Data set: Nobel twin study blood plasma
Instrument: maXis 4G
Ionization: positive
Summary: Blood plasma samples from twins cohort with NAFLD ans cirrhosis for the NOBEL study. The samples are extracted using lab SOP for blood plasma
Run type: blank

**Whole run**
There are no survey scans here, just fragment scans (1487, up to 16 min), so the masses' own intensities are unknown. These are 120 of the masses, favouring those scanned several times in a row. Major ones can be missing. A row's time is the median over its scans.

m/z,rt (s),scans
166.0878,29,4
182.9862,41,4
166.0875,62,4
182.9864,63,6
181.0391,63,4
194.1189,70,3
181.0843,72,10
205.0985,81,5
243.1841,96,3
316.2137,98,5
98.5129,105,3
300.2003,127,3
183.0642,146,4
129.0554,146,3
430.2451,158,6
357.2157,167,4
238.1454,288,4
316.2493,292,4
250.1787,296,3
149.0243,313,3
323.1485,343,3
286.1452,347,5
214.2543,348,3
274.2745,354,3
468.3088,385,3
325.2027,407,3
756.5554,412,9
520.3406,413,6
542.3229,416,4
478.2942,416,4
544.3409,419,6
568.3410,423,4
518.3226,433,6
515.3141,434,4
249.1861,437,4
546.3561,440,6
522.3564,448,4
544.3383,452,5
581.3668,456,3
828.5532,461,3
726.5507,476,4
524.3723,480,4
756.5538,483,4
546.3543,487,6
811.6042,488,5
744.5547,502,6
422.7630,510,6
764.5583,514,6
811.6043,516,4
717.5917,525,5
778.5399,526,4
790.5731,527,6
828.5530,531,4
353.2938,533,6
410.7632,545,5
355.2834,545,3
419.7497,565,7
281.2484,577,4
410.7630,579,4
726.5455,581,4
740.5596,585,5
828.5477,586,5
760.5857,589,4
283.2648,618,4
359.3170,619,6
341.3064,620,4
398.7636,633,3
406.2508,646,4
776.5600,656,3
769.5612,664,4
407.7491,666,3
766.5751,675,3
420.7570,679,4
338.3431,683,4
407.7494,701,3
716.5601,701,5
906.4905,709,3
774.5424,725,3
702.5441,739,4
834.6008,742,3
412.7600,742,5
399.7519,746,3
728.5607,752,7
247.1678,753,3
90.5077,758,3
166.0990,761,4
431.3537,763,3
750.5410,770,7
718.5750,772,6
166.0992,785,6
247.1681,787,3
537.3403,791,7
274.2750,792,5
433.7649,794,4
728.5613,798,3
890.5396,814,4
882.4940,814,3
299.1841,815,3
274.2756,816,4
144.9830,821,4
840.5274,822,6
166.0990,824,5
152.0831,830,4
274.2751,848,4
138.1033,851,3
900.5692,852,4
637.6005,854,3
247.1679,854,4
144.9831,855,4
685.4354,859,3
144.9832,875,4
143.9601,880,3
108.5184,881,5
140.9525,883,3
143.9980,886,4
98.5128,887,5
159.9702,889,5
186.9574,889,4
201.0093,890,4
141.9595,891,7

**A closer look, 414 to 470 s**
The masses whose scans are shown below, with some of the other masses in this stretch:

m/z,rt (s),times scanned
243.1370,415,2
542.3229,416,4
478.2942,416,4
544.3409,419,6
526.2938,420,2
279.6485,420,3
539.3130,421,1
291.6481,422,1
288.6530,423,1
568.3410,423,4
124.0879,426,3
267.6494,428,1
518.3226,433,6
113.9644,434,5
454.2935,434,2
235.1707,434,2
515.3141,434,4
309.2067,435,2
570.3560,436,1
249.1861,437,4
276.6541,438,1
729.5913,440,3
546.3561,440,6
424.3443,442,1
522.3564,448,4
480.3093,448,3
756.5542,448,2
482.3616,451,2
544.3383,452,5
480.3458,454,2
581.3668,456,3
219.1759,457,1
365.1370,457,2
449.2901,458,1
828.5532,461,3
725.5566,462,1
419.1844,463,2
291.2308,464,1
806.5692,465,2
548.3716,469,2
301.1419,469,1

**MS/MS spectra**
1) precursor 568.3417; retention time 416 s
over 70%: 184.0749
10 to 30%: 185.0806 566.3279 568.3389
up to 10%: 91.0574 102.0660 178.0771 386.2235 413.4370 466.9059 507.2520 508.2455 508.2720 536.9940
Tentatively the lipid LPC 22:6 (C30H50NO7P, [M+H]+).

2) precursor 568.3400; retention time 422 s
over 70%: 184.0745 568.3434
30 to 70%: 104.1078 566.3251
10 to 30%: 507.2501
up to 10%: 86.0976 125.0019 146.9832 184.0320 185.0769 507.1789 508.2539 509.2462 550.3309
Ion formula C30H51NO7P+; adduct and structure open. A better scan would help confirm this.

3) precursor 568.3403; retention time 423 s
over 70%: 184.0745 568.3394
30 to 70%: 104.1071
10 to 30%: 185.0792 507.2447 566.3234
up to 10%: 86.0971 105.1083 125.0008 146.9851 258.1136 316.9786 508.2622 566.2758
Ion formula C30H51NO7P+; adduct and structure open. A better scan would help confirm this.

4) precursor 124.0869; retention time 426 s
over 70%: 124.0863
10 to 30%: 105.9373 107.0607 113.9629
Precursor loses NH3 to 107.0607. C6H10N3+; most likely C6H9N3 as [M+H]+. No structure assigned.

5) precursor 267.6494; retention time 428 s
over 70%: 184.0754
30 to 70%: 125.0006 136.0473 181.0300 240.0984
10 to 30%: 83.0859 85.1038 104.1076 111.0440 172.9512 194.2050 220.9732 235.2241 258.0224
Not annotated.

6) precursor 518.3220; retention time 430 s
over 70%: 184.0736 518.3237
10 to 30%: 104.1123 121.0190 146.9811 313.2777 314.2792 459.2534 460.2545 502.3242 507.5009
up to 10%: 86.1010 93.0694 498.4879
Assigned ions: 146.9811 C2H5NaO4P+, 93.0694 C7H9+. Tentative composition C24H50NNaO7P+.

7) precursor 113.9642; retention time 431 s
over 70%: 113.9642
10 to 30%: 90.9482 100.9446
Probably not a sample metabolite as such: iron adduct ion, FeC2H4NO+.

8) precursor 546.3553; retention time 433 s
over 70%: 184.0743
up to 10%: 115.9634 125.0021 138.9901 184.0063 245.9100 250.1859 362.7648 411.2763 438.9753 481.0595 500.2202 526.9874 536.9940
C28H53NO7P+; most likely C28H52NO7P as [M+H]+. No structure assigned.

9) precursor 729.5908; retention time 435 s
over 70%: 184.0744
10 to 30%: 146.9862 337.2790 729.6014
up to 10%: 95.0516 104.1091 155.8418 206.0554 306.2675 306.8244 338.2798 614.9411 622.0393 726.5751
Ion formula C41H82N2O6P+; adduct and structure open.

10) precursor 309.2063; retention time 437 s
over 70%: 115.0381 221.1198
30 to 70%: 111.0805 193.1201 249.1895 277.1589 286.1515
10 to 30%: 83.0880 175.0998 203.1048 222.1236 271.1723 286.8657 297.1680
Fragments: 115.0381 C5H7O3+, 111.0805 C7H11O+. Tentative composition C18H29O4+. Some main peaks are unassigned, so the spectrum may be mixed.

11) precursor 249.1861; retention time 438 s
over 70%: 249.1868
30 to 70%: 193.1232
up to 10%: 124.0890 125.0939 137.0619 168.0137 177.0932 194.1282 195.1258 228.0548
Precursor loses C4H8 to 193.1232. Ranked ion formulas (unconfirmed): C16H25O2+ 0.33.

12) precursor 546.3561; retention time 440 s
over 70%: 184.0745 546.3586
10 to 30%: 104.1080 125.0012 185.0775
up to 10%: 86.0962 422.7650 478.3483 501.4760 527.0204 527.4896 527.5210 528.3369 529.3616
Assigned ions: 104.1080 C5H14NO+, 86.0962 C5H12N+. Fragments are those of a lysophosphatidylcholine. Mass fits LPC 20:3, C28H52NO7P, as [M+H]+.

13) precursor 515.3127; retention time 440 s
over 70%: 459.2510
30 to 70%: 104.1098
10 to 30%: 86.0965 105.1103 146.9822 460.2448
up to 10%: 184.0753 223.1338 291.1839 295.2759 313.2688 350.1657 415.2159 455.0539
Precursor loses C4H8 to 459.2510. Fragments with one fitting formula: 86.0965 C5H12N+.

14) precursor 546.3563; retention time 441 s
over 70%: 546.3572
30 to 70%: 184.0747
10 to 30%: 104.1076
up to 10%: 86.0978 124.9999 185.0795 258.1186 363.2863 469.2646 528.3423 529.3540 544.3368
Fragments: 184.0747 C12H10NO+, 124.9999 C2H6O4P+, 104.1076 C5H14NO+. LPC 20:3, C28H52NO7P, [M+H]+; lysophosphatidylcholine by its class-specific fragments.

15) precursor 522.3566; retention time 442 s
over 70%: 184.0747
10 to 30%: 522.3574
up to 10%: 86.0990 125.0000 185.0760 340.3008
Ion formula C26H53NO7P+; adduct and structure open.

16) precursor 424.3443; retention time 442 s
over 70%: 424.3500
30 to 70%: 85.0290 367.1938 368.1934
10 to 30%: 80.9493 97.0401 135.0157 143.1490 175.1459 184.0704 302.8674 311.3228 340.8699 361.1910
Fragments with one fitting formula: 97.0401 C4H5N2O+, 85.0290 C4H5O2+.

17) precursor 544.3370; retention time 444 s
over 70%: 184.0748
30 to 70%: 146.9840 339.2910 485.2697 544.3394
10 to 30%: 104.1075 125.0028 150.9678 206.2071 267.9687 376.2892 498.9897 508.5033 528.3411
Tentative composition C26H52NNaO7P+.

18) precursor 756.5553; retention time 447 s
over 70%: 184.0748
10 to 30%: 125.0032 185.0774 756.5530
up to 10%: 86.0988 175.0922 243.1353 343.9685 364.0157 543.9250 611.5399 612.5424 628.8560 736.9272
phosphatidylcholine; PC 34:3; C42H78NO8P; [M+H]+.

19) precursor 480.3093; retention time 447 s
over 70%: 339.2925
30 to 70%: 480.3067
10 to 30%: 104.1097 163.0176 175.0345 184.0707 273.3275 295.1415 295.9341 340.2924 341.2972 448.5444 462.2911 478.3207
Tentative composition C23H47NO7P+.

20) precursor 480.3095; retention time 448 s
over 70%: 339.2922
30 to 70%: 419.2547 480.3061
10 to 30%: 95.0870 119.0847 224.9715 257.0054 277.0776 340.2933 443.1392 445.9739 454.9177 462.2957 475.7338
Fragments: 462.2957 C23H45NO6P+, 419.2547 C21H40O6P+. Level 3: LPE 18:1 | C23H46NO7P | [M+H]+.

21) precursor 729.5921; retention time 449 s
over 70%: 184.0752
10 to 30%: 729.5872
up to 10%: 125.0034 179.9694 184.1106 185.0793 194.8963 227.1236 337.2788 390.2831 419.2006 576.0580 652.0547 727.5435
[M+H]+ of SM 36:2;O2, C41H81N2O6P.

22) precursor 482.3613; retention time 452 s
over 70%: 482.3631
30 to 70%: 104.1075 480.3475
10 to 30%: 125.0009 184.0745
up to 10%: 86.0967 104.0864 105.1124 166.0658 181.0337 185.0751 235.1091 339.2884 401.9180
Ion formula C24H53NO6P+; adduct and structure open. A better scan would help confirm this.

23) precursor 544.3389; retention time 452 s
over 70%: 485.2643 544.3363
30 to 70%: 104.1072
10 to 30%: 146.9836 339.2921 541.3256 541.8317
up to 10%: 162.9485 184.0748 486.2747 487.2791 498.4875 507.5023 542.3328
Peaks explained: 487.2791 C23H45NaO7P+, 485.2643 C23H43NaO7P+, 184.0748 C12H10NO+, 146.9836 C4H4O4P+, 104.1072 C5H14NO+. C26H52NNaO7P+; most likely C26H52NO7P as [M+Na]+. No structure assigned. Likely class: Glycerophospholipids.

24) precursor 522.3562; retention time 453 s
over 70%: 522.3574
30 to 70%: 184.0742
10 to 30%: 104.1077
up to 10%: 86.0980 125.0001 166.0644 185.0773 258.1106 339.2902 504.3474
Appears at about the same time as scan 23, and the two masses fit one molecule, C26H52NO7P, as [M+Na]+ there and [M+H]+ here. Peaks explained: 504.3474 C26H51NO6P+, 184.0742 C5H15NO4P+, 125.0001 C2H6O4P+, 104.1077 C5H14NO+. Level 3: LPC 18:1 | C26H52NO7P | [M+H]+. Double-bond position and branching are not determined.

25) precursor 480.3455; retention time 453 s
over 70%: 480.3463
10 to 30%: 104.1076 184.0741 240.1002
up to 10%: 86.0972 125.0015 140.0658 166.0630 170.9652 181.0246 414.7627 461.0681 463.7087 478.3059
Assigned ions: 240.1002 C8H19NO5P+, 184.0741 C5H15NO4P+, 166.0630 C5H13NO3P+, 104.1076 C5H14NO+, 86.0972 C5H12N+. C24H51NO6P+; most likely C24H50NO6P as [M+H]+. No structure assigned.

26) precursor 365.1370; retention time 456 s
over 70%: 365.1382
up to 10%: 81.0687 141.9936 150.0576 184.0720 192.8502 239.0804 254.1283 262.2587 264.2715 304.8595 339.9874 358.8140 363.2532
No confident match or formula.

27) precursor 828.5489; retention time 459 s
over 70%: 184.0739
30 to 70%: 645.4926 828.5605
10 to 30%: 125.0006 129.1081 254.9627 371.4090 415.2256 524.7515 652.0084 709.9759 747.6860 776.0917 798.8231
Tentative composition C48H79NO8P+. A better scan would help confirm this.

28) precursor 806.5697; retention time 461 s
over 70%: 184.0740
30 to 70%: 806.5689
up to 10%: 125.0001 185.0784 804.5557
Level 3: PC 38:6 | C46H80NO8P | [M+H]+.

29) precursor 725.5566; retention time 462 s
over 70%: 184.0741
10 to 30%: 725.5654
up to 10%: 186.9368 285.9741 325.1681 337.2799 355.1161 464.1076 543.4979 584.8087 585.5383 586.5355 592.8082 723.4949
Tentatively the lipid SM 36:4;O2 (C41H77N2O6P, [M+H]+).

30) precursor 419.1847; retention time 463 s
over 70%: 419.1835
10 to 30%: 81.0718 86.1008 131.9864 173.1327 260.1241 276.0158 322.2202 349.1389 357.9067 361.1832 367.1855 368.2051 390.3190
Fragments with one fitting formula: 173.1327 C13H17+.

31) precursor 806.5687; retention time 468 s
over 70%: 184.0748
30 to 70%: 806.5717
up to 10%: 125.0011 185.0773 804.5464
[M+H]+ of PC 38:6, C46H80NO8P (rule-based lipid annotation).

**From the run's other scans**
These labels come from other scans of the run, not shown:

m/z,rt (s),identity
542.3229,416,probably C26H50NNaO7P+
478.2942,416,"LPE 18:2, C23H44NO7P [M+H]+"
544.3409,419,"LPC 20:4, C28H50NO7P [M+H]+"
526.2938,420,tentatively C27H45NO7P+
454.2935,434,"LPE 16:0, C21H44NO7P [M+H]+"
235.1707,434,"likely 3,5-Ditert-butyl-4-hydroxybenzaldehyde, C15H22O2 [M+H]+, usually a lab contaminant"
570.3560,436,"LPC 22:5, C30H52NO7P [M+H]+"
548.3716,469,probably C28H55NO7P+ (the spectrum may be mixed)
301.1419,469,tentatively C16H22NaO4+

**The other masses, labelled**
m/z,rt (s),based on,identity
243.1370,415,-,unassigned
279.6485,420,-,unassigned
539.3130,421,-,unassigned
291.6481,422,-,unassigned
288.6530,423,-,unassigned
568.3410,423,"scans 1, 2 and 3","tentatively LPC 22:6, C30H50NO7P [M+H]+"
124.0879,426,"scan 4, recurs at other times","probably C6H9N3 [M+H]+ (perhaps background, or a peak's tail)"
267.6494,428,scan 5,unassigned
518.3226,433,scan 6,tentatively C24H50NNaO7P+
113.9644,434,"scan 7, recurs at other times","probably an iron adduct ion (perhaps background, or a peak's tail)"
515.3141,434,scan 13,unassigned
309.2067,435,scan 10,tentatively C18H29O4+ (the spectrum may be mixed)
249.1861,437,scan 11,unassigned
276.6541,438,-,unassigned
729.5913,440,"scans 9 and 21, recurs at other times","SM 36:2;O2, C41H81N2O6P [M+H]+ (perhaps background, or a peak's tail)"
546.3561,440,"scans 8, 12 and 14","LPC 20:3, C28H52NO7P [M+H]+"
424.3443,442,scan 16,unassigned
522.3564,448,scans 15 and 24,"LPC 18:1, C26H52NO7P [M+H]+"
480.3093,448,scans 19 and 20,"LPE 18:1, C23H46NO7P [M+H]+"
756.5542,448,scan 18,"PC 34:3, C42H78NO8P [M+H]+"
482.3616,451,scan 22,probably C24H53NO6P+
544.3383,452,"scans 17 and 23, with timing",probably [M+Na]+ of the molecule that gives 522.3564 (LPC 18:1)
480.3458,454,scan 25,probably C24H50NO6P [M+H]+
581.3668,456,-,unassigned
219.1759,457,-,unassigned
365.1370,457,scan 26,unassigned
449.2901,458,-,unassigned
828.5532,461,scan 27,tentatively C48H79NO8P+
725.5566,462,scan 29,"tentatively SM 36:4;O2, C41H77N2O6P [M+H]+"
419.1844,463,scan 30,unassigned
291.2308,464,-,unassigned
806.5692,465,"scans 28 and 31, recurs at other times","PC 38:6, C46H80NO8P [M+H]+ (perhaps background, or a peak's tail)"

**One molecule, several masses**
- At 448 s, 2 masses probably come from one molecule, LPC 18:1 (C26H52NO7P): 522.3564 [M+H]+ and 544.3383 [M+Na]+.